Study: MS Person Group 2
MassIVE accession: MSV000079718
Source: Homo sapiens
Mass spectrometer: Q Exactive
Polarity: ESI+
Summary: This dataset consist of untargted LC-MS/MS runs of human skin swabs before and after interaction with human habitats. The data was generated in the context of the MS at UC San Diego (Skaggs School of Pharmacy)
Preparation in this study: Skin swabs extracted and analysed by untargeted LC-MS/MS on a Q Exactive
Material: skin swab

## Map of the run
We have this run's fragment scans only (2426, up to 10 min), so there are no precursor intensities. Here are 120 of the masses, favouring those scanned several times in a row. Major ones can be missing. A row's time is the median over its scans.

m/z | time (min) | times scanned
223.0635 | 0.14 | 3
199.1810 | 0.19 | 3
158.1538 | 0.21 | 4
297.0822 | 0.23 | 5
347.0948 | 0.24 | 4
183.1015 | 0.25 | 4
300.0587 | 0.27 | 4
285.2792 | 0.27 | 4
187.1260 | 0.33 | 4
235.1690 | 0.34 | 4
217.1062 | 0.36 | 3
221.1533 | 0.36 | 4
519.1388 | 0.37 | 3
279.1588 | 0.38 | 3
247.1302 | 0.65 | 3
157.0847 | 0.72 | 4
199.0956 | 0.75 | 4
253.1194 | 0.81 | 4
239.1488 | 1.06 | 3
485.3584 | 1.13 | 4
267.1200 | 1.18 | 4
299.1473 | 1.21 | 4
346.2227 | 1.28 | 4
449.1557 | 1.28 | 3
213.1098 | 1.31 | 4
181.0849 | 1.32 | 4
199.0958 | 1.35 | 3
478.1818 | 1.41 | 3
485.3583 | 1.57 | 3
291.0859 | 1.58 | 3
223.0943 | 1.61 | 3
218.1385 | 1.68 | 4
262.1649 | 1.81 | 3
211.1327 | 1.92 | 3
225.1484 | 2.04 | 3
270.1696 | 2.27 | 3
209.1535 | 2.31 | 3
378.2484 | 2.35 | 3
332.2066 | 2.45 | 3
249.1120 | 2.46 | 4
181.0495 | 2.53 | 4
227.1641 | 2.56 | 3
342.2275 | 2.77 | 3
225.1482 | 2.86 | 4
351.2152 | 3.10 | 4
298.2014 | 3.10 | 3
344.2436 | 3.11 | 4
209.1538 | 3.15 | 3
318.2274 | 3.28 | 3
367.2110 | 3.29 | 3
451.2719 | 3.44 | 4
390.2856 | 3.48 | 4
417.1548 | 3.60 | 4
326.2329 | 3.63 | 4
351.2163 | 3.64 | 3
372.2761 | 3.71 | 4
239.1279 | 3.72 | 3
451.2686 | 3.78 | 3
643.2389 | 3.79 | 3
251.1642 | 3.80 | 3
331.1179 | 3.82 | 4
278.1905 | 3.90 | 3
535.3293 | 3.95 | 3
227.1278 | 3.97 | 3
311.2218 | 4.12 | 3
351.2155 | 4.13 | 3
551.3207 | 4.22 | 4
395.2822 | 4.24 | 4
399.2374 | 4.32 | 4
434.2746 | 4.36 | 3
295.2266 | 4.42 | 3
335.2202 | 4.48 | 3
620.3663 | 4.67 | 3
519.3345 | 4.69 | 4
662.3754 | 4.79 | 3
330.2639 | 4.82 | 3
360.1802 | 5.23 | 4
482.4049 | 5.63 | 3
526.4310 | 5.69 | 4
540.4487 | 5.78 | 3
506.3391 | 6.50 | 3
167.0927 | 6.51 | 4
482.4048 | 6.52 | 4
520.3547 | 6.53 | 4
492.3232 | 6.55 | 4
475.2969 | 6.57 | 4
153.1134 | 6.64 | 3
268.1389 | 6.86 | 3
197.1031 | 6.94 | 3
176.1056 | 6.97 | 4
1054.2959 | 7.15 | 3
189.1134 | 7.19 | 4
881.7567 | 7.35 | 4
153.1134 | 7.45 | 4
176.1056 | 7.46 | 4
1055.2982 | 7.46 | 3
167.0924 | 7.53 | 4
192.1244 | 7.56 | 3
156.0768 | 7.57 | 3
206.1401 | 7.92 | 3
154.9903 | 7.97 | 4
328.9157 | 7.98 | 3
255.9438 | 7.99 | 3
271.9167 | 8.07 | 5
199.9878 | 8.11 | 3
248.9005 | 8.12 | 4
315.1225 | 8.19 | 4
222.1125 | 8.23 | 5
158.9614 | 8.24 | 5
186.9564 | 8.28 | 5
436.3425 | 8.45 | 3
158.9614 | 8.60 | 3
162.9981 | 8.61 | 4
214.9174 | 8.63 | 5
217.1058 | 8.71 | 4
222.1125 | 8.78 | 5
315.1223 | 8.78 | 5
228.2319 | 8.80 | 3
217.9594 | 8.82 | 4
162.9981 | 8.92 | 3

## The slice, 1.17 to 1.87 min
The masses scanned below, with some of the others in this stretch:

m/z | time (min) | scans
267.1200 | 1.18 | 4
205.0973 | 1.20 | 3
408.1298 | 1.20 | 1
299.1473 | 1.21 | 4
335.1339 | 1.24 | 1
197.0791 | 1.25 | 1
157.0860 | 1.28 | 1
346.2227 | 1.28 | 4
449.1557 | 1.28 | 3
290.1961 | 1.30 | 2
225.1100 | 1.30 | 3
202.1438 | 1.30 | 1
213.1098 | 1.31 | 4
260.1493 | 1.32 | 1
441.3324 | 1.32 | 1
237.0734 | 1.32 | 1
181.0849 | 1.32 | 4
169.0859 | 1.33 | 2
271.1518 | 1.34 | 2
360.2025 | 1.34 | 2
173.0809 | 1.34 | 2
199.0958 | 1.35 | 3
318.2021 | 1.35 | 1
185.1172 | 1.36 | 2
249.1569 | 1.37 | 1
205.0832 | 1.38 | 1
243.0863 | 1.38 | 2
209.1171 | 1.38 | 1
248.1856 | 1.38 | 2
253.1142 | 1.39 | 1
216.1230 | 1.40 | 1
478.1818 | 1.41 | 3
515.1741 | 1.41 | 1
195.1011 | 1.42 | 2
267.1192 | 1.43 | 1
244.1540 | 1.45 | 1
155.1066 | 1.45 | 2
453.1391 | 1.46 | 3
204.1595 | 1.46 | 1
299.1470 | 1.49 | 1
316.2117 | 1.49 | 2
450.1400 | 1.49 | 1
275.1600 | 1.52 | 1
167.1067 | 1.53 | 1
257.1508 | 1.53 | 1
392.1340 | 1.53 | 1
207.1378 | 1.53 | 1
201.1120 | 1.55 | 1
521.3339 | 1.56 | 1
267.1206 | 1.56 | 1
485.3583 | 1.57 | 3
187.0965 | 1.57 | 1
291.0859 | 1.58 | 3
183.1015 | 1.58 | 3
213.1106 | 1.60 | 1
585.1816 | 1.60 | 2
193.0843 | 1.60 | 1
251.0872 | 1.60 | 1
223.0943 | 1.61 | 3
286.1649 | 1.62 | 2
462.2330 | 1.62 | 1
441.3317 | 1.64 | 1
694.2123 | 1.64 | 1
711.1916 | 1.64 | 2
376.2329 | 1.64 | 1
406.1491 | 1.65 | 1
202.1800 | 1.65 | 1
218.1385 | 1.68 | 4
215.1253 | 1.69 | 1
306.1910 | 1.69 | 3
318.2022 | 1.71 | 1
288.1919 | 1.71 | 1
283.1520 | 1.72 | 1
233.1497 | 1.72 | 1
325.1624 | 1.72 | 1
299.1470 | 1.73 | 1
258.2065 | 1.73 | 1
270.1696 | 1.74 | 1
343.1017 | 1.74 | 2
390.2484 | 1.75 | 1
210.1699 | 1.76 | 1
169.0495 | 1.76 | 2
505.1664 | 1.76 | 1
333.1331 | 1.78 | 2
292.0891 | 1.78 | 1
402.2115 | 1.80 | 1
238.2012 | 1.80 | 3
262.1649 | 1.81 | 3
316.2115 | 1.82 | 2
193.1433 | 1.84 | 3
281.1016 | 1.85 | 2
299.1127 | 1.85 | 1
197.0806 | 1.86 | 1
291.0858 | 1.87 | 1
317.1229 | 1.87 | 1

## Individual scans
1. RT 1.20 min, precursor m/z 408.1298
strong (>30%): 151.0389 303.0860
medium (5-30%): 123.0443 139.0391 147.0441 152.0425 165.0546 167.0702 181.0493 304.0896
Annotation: Small ions: 139.0391 C7H7O3+, 123.0443 C7H7O2+. Formula: undetermined. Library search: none.

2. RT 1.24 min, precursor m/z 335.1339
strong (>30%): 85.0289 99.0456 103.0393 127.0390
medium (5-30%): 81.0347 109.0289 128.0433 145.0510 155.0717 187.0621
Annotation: Precursor loses C6H12O6 to 155.0717. Small ions: 145.0510 C7H5N4+, 127.0390 C6H7O3+, 109.0289 C6H5O2+, 103.0393 C4H7O3+, 85.0289 C4H5O2+. Formula: undetermined. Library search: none.

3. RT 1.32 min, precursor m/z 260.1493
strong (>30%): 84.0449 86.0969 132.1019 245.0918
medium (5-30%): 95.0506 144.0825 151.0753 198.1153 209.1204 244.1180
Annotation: Ion C12H22NO5+, likely [M+H]+ of C12H21NO5; structure open.

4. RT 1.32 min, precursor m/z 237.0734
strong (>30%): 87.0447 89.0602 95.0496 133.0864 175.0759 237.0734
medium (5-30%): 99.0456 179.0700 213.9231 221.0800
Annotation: Ion C10H14NaO5+, likely [M+Na]+ of C10H14O5; structure open.

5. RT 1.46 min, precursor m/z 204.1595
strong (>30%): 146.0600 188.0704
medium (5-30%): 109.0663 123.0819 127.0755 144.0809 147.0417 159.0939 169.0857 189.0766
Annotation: Ion formula probably C10H22NO3+. The call may need more than this one scan. Some main peaks are unassigned, so the spectrum may be mixed.

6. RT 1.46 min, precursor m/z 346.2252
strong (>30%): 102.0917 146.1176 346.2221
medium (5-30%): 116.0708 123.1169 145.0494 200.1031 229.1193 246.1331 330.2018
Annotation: Small ions: 146.1176 C7H16NO2+, 123.1169 C9H15+, 116.0708 C5H10NO2+, 102.0917 C5H12NO+. Formula: undetermined. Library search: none.

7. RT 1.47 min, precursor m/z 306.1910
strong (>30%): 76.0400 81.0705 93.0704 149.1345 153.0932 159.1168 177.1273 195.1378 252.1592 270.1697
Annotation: Ion C14H28NO6+, likely [M+H]+ of C14H27NO6; structure open.

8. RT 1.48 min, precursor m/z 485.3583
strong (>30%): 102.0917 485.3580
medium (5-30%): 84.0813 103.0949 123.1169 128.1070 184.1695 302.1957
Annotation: [M+H]+ of C26H48N2O6, probably CC1(C)CC(OC(=O)CCC(=O)OC2CC(C)(C)N(CCO)C(C)(C)C2)CC(C)(C)N1CCO. Likely class: Piperidines.
Assigned peaks: 84.0813 C5H10N+ tetrahydropyridinium (piperidine type); 102.0917 C5H12NO+; 123.1169 C9H15+; 128.1070 C7H14NO+; 184.1695 C11H22NO+; 302.1957 C15H28NO5+; 485.3580 C26H49N2O6+ (precursor)
Ranked candidates for C26H48N2O6 [M+H]+: 72% CC1(C)CC(OC(=O)CCC(=O)OC2CC(C)(C)N(CCO)C(C)(C)C2)CC(C)(C)N1CCO; 4% CCON1C(C)(C)CC(OC(=O)CCC(=O)OC2CC(C)(C)N(OCC)C(C)(C)C2)CC1(C)C; 24% not listed

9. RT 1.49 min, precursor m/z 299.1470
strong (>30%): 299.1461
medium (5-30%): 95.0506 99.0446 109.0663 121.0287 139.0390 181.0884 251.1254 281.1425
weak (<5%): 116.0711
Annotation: Small ions: 139.0390 C7H7O3+, 116.0711 C5H10NO2+, 99.0446 C5H7O2+. Formula: undetermined. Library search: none.

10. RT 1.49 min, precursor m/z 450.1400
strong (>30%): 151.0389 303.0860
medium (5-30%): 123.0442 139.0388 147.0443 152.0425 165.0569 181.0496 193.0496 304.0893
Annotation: Ion formula probably C21H24NO10+.
Assigned peaks: 123.0442 C7H7O2+; 139.0388 C7H7O3+; 147.0443 C9H7O2+; 151.0389 C8H7O3+; 181.0496 C9H9O4+; 193.0496 C10H9O4+; 303.0860 C16H15O6+

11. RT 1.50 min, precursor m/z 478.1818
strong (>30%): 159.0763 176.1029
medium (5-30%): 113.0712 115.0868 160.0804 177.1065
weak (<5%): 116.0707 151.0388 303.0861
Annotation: Formula candidates: C22H28N3O9+ 0.58. If right, neutral C22H27N3O9, [M+H]+. Assuming C22H28N3O9+: peaks explained: 176.1029 C6H14N3O3+, 159.0763 C6H11N2O3+, 115.0868 C5H11N2O+, 113.0712 C5H9N2O+. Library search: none.

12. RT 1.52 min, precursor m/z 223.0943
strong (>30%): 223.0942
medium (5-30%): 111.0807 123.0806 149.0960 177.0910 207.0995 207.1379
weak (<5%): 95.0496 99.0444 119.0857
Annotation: Ion formula probably C10H16NaO4+.
Assigned peaks: 95.0496 C6H7O+; 99.0444 C5H7O2+; 111.0807 C7H11O+; 119.0857 C9H11+; 149.0960 C10H13O+; 223.0942 C10H16NaO4+ (precursor)

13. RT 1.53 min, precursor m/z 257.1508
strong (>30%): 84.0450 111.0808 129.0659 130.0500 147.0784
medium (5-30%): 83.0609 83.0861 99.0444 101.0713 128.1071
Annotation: Ion formula probably C12H21N2O4+.
Assigned peaks: 83.0609 C4H7N2+; 83.0861 C6H11+; 84.0450 C4H6NO+; 99.0444 C5H7O2+; 101.0713 C4H9N2O+; 111.0808 C7H11O+; 128.1071 C7H14NO+; 129.0659 C5H9N2O2+; 130.0500 C5H8NO3+

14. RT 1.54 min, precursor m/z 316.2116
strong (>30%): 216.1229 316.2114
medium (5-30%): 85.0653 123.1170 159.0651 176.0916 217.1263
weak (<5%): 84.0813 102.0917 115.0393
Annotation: [M+H]+ of C16H29NO5; best candidate, uncertain: COC(=O)CCC(=O)OCCN1C(C)(C)CC(O)CC1(C)C.
Assigned peaks: 84.0813 C5H10N+; 85.0653 C5H9O+; 102.0917 C5H12NO+; 115.0393 C5H7O3+; 123.1170 C9H15+; 159.0651 C7H11O4+; 176.0916 C7H14NO4+; 216.1229 C10H18NO4+; 316.2114 C16H30NO5+ (precursor)
Ranked candidates for C16H29NO5 [M+H]+: 64% COC(=O)CCC(=O)OCCN1C(C)(C)CC(O)CC1(C)C; 6% C=C(CC(=O)OC)OOCCN1C(C)(C)CC(O)CC1(C)C; 3% COC(=O)CCC(=O)OCCN1C(C)(C)CCC(O)C1(C)C; 27% not listed

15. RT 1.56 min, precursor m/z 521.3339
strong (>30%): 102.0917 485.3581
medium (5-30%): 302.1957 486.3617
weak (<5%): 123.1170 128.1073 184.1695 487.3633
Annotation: Precursor loses HCl to 485.3581. Small ions: 102.0917 C5H12NO+. Formula: undetermined. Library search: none.

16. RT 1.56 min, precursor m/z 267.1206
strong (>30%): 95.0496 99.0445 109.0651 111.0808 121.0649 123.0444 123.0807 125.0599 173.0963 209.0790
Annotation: Small ions: 125.0599 C7H9O2+, 111.0808 C7H11O+, 109.0651 C7H9O+, 99.0445 C5H7O2+, 95.0496 C6H7O+. Formula: undetermined. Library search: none.

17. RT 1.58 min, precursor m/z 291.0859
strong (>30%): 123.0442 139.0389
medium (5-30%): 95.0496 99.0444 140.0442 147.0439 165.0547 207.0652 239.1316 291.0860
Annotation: [M+H]+ of C15H14O6, probably epicatechin, Oc1cc(O)c2c(c1)OC(c1ccc(O)c(O)c1)C(O)C2. Likely class: Flavonoids.
Assigned peaks: 95.0496 C6H7O+; 99.0444 C5H7O2+; 123.0442 C7H7O2+; 139.0389 C7H7O3+; 147.0439 C9H7O2+; 165.0547 C9H9O3+; 207.0652 C11H11O4+ (loss of C4H4O2); 291.0860 C15H15O6+ (precursor)
Ranked candidates for C15H14O6 [M+H]+: 80% epicatechin, Oc1cc(O)c2c(c1)OC(c1ccc(O)c(O)c1)C(O)C2; 20% not listed

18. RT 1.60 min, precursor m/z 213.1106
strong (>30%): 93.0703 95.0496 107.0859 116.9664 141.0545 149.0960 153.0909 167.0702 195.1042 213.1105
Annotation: Ion formula probably C9H18NaO4+. The call may need more than this one scan.

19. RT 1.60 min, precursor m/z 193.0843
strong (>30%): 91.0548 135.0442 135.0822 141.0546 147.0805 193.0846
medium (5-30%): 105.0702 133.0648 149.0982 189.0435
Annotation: Ion formula probably C9H14NaO3+. The call may need more than this one scan.

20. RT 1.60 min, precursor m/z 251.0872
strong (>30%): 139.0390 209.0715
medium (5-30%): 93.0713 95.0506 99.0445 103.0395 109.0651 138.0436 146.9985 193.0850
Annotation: Small ions: 139.0390 C7H7O3+, 109.0651 C7H9O+, 103.0395 C4H7O3+, 99.0445 C5H7O2+. Formula: undetermined. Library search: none.

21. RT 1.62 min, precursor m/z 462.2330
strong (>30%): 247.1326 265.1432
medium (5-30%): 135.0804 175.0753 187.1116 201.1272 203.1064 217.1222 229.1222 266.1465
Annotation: Ion C21H36NO10+, likely [M+NH4]+ of C21H32O10; structure open.
Assigned peaks: 175.0753 C11H11O2+; 187.1116 C13H15O+; 201.1272 C14H17O+; 203.1064 C13H15O2+; 217.1222 C14H17O2+; 229.1222 C15H17O2+; 247.1326 C15H19O3+; 265.1432 C15H21O4+
Ranked candidates for C21H32O10 [M+NH4]+: 28% dihydrophaseic acid 4-O-glucoside, CC(C=CC1(O)C2(C)COC1(C)CC(OC1OC(CO)C(O)C(O)C1O)C2)=CC(=O)O; 5% CC1C2(OC3OC(CO)C(O)C(O)C3O)CC34CC(=O)OC3(CC(O)C4C)C1(C)CO2; 67% not listed

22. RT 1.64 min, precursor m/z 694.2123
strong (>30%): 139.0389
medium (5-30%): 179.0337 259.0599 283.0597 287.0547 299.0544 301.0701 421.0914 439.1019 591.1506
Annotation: Small ions: 139.0389 C7H7O3+. Formula: undetermined. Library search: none.

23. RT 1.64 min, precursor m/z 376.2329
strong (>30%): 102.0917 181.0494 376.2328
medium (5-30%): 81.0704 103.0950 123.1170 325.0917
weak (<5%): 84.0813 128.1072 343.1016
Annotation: Small ions: 123.1170 C9H15+, 102.0917 C5H12NO+, 81.0704 C6H9+. Formula: undetermined. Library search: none.

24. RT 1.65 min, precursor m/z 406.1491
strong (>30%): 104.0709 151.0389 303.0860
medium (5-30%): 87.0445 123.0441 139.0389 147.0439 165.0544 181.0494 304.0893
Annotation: Ion C20H24NO8+, likely [M+H]+ of C20H23NO8; structure open. Likely class: Flavonoids.
Assigned peaks: 87.0445 C4H7O2+; 104.0709 C4H10NO2+; 123.0441 C7H7O2+; 139.0389 C7H7O3+; 147.0439 C9H7O2+; 151.0389 C8H7O3+; 165.0544 C9H9O3+; 181.0494 C9H9O4+; 303.0860 C16H15O6+
Ranked candidates for C20H23NO8 [M+H]+: 20% O=C(O)CCCNCc1c(O)cc(O)c2c1OC(c1ccc(O)c(O)c1)C(O)C2 (in silico); 80% not listed

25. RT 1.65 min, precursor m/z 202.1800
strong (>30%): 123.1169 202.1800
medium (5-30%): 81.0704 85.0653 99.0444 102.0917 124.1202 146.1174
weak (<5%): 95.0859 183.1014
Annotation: Composition C11H24NO2+; not identified further.
Assigned peaks: 81.0704 C6H9+; 85.0653 C5H9O+; 95.0859 C7H11+; 99.0444 C5H7O2+; 123.1169 C9H15+; 202.1800 C11H24NO2+ (precursor)

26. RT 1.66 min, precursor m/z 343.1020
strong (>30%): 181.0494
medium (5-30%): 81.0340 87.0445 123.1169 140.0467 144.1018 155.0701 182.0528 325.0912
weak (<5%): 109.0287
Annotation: Tentatively COc1cc(C(=O)OCC2OC(O)C(O)C(O)C2O)cc(OC)c1O or a related isomer (C15H20O10, [M+H-H2O]+).
Assigned peaks: 81.0340 C5H5O+; 87.0445 C4H7O2+; 109.0287 C6H5O2+; 123.1169 C9H15+; 155.0701 C8H11O3+; 181.0494 C9H9O4+; 325.0912 C15H17O8+ (loss of H2O)
Ranked candidates for C15H20O10 [M+H-H2O]+: 36% COc1cc(C(=O)OCC2OC(O)C(O)C(O)C2O)cc(OC)c1O; 4% Benzoic acid + 1O, 2MeO, O-Hex, COc1cc(C(=O)OC2OC(CO)C(O)C(O)C2O)cc(OC)c1O; 60% not listed

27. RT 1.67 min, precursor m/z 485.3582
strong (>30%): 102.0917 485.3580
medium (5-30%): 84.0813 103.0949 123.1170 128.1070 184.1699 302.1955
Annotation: [M+H]+ of C26H48N2O6, probably CC1(C)CC(OC(=O)CCC(=O)OC2CC(C)(C)N(CCO)C(C)(C)C2)CC(C)(C)N1CCO. Likely class: Piperidines.
Assigned peaks: 84.0813 C5H10N+ tetrahydropyridinium (piperidine type); 102.0917 C5H12NO+; 123.1170 C9H15+; 128.1070 C7H14NO+; 184.1699 C11H22NO+; 302.1955 C15H28NO5+; 485.3580 C26H49N2O6+ (precursor)
Ranked candidates for C26H48N2O6 [M+H]+: 72% CC1(C)CC(OC(=O)CCC(=O)OC2CC(C)(C)N(CCO)C(C)(C)C2)CC(C)(C)N1CCO; 4% CCON1C(C)(C)CC(OC(=O)CCC(=O)OC2CC(C)(C)N(OCC)C(C)(C)C2)CC1(C)C; 24% not listed

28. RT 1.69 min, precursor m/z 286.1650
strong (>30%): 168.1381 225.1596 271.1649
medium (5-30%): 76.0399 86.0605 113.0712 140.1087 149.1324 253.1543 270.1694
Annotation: Ion formula probably C14H24NO5+. This scan alone may not settle the call. Some main peaks are unassigned, so the spectrum may be mixed.

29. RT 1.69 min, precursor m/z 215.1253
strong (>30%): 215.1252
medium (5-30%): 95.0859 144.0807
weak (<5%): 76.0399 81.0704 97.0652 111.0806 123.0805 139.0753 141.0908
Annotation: Ion formula probably C7H15N6O2+. The call may need more than this one scan.

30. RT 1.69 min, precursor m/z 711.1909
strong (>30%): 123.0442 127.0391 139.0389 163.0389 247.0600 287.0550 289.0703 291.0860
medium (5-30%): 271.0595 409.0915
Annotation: Ion C35H35O16+, likely [M+H]+ of C35H34O16; structure open. Likely class: Flavonoids.
Assigned peaks: 123.0442 C7H7O2+; 127.0391 C6H7O3+; 139.0389 C7H7O3+; 163.0389 C9H7O3+; 247.0600 C13H11O5+; 271.0595 C15H11O5+; 287.0550 C15H11O6+; 289.0703 C15H13O6+; 291.0860 C15H15O6+; 409.0915 C22H17O8+
Ranked candidates for C35H34O16 [M+H]+: 16% Oc1cc(O)c2c(c1)OC(c1ccc(O)c(O)c1)C(OC1OCC(O)C(O)C1O)C2c1c(O)cc(O)c2c1OC(c1ccc(O)c(O)c1)C(O)C2 (in silico); 6% Oc1cc(O)c2c(c1)OC(c1ccc(O)c(O)c1)C(O)C2c1c(OC2OCC(O)C(O)C2O)cc(O)c2c1OC(c1ccc(O)c(O)c1)C(O)C2; 78% not listed

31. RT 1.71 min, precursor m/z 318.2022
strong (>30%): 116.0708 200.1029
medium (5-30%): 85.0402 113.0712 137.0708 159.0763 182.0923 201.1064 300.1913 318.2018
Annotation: Ion formula probably C14H28N3O5+.
Assigned peaks: 85.0402 C3H5N2O+; 113.0712 C5H9N2O+; 116.0708 C5H10NO2+; 137.0708 C7H9N2O+; 159.0763 C6H11N2O3+; 200.1029 C8H14N3O3+; 300.1913 C14H26N3O4+ (loss of H2O); 318.2018 C14H28N3O5+ (precursor)

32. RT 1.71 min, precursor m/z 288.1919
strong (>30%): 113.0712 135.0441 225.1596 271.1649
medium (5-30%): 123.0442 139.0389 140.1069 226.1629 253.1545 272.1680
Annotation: Ion C13H26N3O4+, likely [M+H]+ of C13H25N3O4; structure open. Likely class: Carboxylic acids and derivatives.
Assigned peaks: 113.0712 C5H9N2O+; 123.0442 C7H7O2+; 135.0441 C8H7O2+; 139.0389 C7H7O3+; 140.1069 C8H14NO+; 225.1596 C12H21N2O2+ (loss of CH5NO2); 253.1545 C13H21N2O3+ (loss of H2O + NH3); 271.1649 C13H23N2O4+ (loss of NH3)
Ranked candidates for C13H25N3O4 [M+H]+: 10% Citrulline-C7:0, CCCCCCC(=O)NC(CCCNC(N)=O)C(=O)O (in silico); 90% not listed

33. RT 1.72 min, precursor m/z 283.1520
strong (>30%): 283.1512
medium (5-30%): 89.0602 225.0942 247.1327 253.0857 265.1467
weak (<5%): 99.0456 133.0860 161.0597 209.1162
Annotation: Small ions: 133.0860 C6H13O3+, 89.0602 C4H9O2+. Formula: undetermined. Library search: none.

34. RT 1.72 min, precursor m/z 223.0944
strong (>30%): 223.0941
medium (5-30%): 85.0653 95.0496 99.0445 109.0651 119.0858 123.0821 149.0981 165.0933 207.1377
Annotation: Ion C10H16NaO4+, likely [M+Na]+ of C10H16O4; structure open.
Assigned peaks: 85.0653 C5H9O+; 95.0496 C6H7O+; 99.0445 C5H7O2+; 109.0651 C7H9O+; 119.0858 C9H11+; 223.0941 C10H16NaO4+ (precursor)

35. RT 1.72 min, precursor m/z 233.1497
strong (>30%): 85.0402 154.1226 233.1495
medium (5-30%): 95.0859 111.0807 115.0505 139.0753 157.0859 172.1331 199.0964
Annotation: Composition C10H21N2O4+; not identified further.
Assigned peaks: 85.0402 C3H5N2O+; 95.0859 C7H11+; 111.0807 C7H11O+; 115.0505 C4H7N2O2+; 139.0753 C8H11O2+; 154.1226 C9H16NO+ (loss of CH5NO3); 157.0859 C8H13O3+ (loss of C2H8N2O); 172.1331 C9H18NO2+ (loss of CH3NO2); 233.1495 C10H21N2O4+ (precursor)

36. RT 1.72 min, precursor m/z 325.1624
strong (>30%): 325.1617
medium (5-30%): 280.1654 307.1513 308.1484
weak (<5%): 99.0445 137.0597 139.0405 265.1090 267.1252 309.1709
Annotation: Ion C15H26NaO6+, likely [M+Na]+ of C15H26O6; structure open. This scan alone may not settle the call.
Assigned peaks: 99.0445 C5H7O2+; 137.0597 C8H9O2+; 307.1513 C15H24NaO5+ (loss of H2O); 325.1617 C15H26NaO6+ (precursor)

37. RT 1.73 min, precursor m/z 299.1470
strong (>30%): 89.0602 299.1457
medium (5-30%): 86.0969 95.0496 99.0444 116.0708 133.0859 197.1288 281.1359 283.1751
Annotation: Precursor loses H2O to 281.1359. Small ions: 133.0859 C6H13O3+, 116.0708 C5H10NO2+, 99.0444 C5H7O2+, 95.0496 C6H7O+, 89.0602 C4H9O2+, 86.0969 C5H12N+. Formula: undetermined. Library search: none.

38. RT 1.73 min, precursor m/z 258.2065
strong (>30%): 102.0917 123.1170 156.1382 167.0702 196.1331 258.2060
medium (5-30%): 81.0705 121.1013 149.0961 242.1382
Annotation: Composition C14H28NO3+; not identified further.
Assigned peaks: 81.0705 C6H9+; 123.1170 C9H15+; 156.1382 C9H18NO+; 196.1331 C11H18NO2+; 258.2060 C14H28NO3+ (precursor)

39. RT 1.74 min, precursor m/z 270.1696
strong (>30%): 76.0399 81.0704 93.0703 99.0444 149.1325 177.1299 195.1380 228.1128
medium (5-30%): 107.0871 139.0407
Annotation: This mass peaks at the same time as that of scan 7, and together they fit one molecule, C14H27NO6, as [M+H]+ there and [M+H-2H2O]+ here. That would make the ion C14H24NO4+.
Assigned peaks: 76.0399 C2H6NO2+; 81.0704 C6H9+; 93.0703 C7H9+; 99.0444 C5H7O2+; 149.1325 C11H17+; 195.1380 C12H19O2+ (loss of C2H5NO2)

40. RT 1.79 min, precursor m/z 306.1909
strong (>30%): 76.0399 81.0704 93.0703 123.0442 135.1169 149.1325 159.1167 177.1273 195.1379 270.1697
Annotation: Ion C14H28NO6+, likely [M+H]+ of C14H27NO6; structure open. Likely class: Carboxylic acids and derivatives.
Assigned peaks: 76.0399 C2H6NO2+; 81.0704 C6H9+; 93.0703 C7H9+; 123.0442 C7H7O2+; 135.1169 C10H15+; 149.1325 C11H17+; 159.1167 C12H15+; 177.1273 C12H17O+; 195.1379 C12H19O2+; 270.1697 C14H24NO4+ (loss of 2 H2O)

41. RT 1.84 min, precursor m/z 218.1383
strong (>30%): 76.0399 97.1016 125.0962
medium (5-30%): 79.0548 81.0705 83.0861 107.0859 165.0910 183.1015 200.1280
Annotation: Comes out with scan 34, and the two masses fit one molecule, C10H16O4, as [M+Na]+ there and [M+NH4]+ here. The ion is then C10H20NO4+.
Assigned peaks: 76.0399 C2H6NO2+; 79.0548 C6H7+; 81.0705 C6H9+; 83.0861 C6H11+; 97.1016 C7H13+; 107.0859 C8H11+; 165.0910 C10H13O2+ (loss of 2 H2O + NH3); 183.1015 C10H15O3+ (loss of H2O + NH3); 200.1280 C10H18NO3+ (loss of H2O)

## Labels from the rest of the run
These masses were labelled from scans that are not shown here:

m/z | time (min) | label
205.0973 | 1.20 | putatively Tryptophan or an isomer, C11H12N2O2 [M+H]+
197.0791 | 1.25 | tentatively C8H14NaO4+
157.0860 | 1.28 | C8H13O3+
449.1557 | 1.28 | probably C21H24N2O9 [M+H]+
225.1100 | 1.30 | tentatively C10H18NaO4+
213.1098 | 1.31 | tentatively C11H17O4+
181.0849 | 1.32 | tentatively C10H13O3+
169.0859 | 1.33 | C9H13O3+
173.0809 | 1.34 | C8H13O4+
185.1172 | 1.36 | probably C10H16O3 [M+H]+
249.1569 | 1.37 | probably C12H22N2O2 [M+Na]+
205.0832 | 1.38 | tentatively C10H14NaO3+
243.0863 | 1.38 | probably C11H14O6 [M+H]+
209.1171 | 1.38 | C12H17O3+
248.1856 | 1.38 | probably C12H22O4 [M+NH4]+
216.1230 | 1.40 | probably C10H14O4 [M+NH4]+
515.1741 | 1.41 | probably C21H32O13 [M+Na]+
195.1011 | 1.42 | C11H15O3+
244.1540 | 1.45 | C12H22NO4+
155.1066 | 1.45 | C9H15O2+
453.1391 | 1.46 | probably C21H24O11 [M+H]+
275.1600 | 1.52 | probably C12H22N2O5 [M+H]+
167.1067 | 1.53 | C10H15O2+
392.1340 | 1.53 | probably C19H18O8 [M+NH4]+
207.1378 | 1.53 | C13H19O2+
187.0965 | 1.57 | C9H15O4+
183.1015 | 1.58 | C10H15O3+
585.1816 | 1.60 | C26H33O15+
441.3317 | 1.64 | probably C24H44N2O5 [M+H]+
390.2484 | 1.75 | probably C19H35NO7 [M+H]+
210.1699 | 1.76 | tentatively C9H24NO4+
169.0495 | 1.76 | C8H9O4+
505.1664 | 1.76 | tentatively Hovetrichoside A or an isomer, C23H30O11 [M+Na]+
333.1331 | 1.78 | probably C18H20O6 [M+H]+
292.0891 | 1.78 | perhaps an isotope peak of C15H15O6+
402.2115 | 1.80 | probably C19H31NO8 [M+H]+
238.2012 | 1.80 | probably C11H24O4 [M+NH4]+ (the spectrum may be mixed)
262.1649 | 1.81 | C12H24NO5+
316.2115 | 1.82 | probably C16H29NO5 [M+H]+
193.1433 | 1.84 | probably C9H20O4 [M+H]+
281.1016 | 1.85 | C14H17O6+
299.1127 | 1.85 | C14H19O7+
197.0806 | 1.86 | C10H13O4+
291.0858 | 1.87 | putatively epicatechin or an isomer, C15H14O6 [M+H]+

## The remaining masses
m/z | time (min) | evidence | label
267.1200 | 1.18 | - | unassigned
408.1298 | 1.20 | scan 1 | unassigned
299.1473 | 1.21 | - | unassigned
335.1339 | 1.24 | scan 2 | unassigned
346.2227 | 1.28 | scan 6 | unassigned
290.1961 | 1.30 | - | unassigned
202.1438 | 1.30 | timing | probably [M+NH4]+ of the molecule that gives 185.1172 (C10H16O3)
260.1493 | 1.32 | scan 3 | probably C12H21NO5 [M+H]+
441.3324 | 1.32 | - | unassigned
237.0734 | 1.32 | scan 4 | probably C10H14O5 [M+Na]+
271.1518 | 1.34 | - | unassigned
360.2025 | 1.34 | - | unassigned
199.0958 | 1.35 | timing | probably [M+H]+ of the molecule that gives 216.1230 (C10H14O4)
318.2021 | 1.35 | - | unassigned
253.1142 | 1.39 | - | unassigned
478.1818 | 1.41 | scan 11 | unassigned
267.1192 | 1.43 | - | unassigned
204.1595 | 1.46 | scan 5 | tentatively C10H22NO3+ (the spectrum may be mixed)
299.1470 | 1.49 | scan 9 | unassigned
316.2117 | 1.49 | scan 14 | tentatively COC(=O)CCC(=O)OCCN1C(C)(C)CC(O)CC1(C)C, C16H29NO5 [M+H]+, usually a lab contaminant
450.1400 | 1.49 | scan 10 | tentatively C21H24NO10+
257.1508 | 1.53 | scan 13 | tentatively C12H21N2O4+
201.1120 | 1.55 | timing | probably [M+H]+ of the molecule that gives 223.0943 (C10H16O4)
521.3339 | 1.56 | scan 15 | unassigned
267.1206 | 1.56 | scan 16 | unassigned
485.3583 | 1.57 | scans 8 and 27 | likely CC1(C)CC(OC(=O)CCC(=O)OC2CC(C)(C)N(CCO)C(C)(C)C2)CC(C)(C)N1CCO, C26H48N2O6 [M+H]+, usually a lab contaminant
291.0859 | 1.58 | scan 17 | likely epicatechin, C15H14O6 [M+H]+
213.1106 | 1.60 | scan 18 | tentatively C9H18NaO4+
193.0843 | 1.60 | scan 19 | tentatively C9H14NaO3+
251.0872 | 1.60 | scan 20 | unassigned
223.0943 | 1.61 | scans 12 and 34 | probably C10H16O4 [M+Na]+
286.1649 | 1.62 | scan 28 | tentatively C14H24NO5+ (the spectrum may be mixed)
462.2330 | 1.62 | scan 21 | probably C21H32O10 [M+NH4]+
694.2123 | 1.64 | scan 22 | unassigned
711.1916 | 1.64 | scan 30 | probably C35H34O16 [M+H]+
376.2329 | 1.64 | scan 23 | unassigned
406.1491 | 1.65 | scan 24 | probably C20H23NO8 [M+H]+
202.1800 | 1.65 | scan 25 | C11H24NO2+
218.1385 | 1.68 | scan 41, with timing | probably [M+NH4]+ of the molecule that gives 223.0943 (C10H16O4)
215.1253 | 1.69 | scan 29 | tentatively C7H15N6O2+
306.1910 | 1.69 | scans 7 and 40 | probably C14H27NO6 [M+H]+
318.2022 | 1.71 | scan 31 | tentatively C14H28N3O5+
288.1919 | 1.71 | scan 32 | probably C13H25N3O4 [M+H]+
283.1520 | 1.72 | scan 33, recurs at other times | unassigned (perhaps background, or a peak's tail)
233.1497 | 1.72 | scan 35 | C10H21N2O4+
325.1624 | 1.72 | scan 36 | probably C15H26O6 [M+Na]+
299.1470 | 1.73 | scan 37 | unassigned
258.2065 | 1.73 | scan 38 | C14H28NO3+
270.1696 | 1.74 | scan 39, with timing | probably [M+H-2H2O]+ of the molecule that gives 306.1910 (C14H27NO6)
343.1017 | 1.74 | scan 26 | tentatively COc1cc(C(=O)OCC2OC(O)C(O)C(O)C2O)cc(OC)c1O or an isomer, C15H20O10 [M+H-H2O]+
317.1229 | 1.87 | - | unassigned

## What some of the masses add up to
- At 1.36 min, 2 masses probably come from one molecule, C10H16O3: 185.1172 [M+H]+ and 202.1438 [M+NH4]+.
- At 1.40 min, 2 masses probably come from one molecule, C10H14O4: 216.1230 [M+NH4]+ and 199.0958 [M+H]+.
- At 1.61 min, 3 masses probably come from one molecule, C10H16O4: 223.0943 [M+Na]+, 201.1120 [M+H]+ and 218.1385 [M+NH4]+.
- At 1.69 min, 2 masses probably come from one molecule, C14H27NO6: 306.1910 [M+H]+ and 270.1696 [M+H-2H2O]+.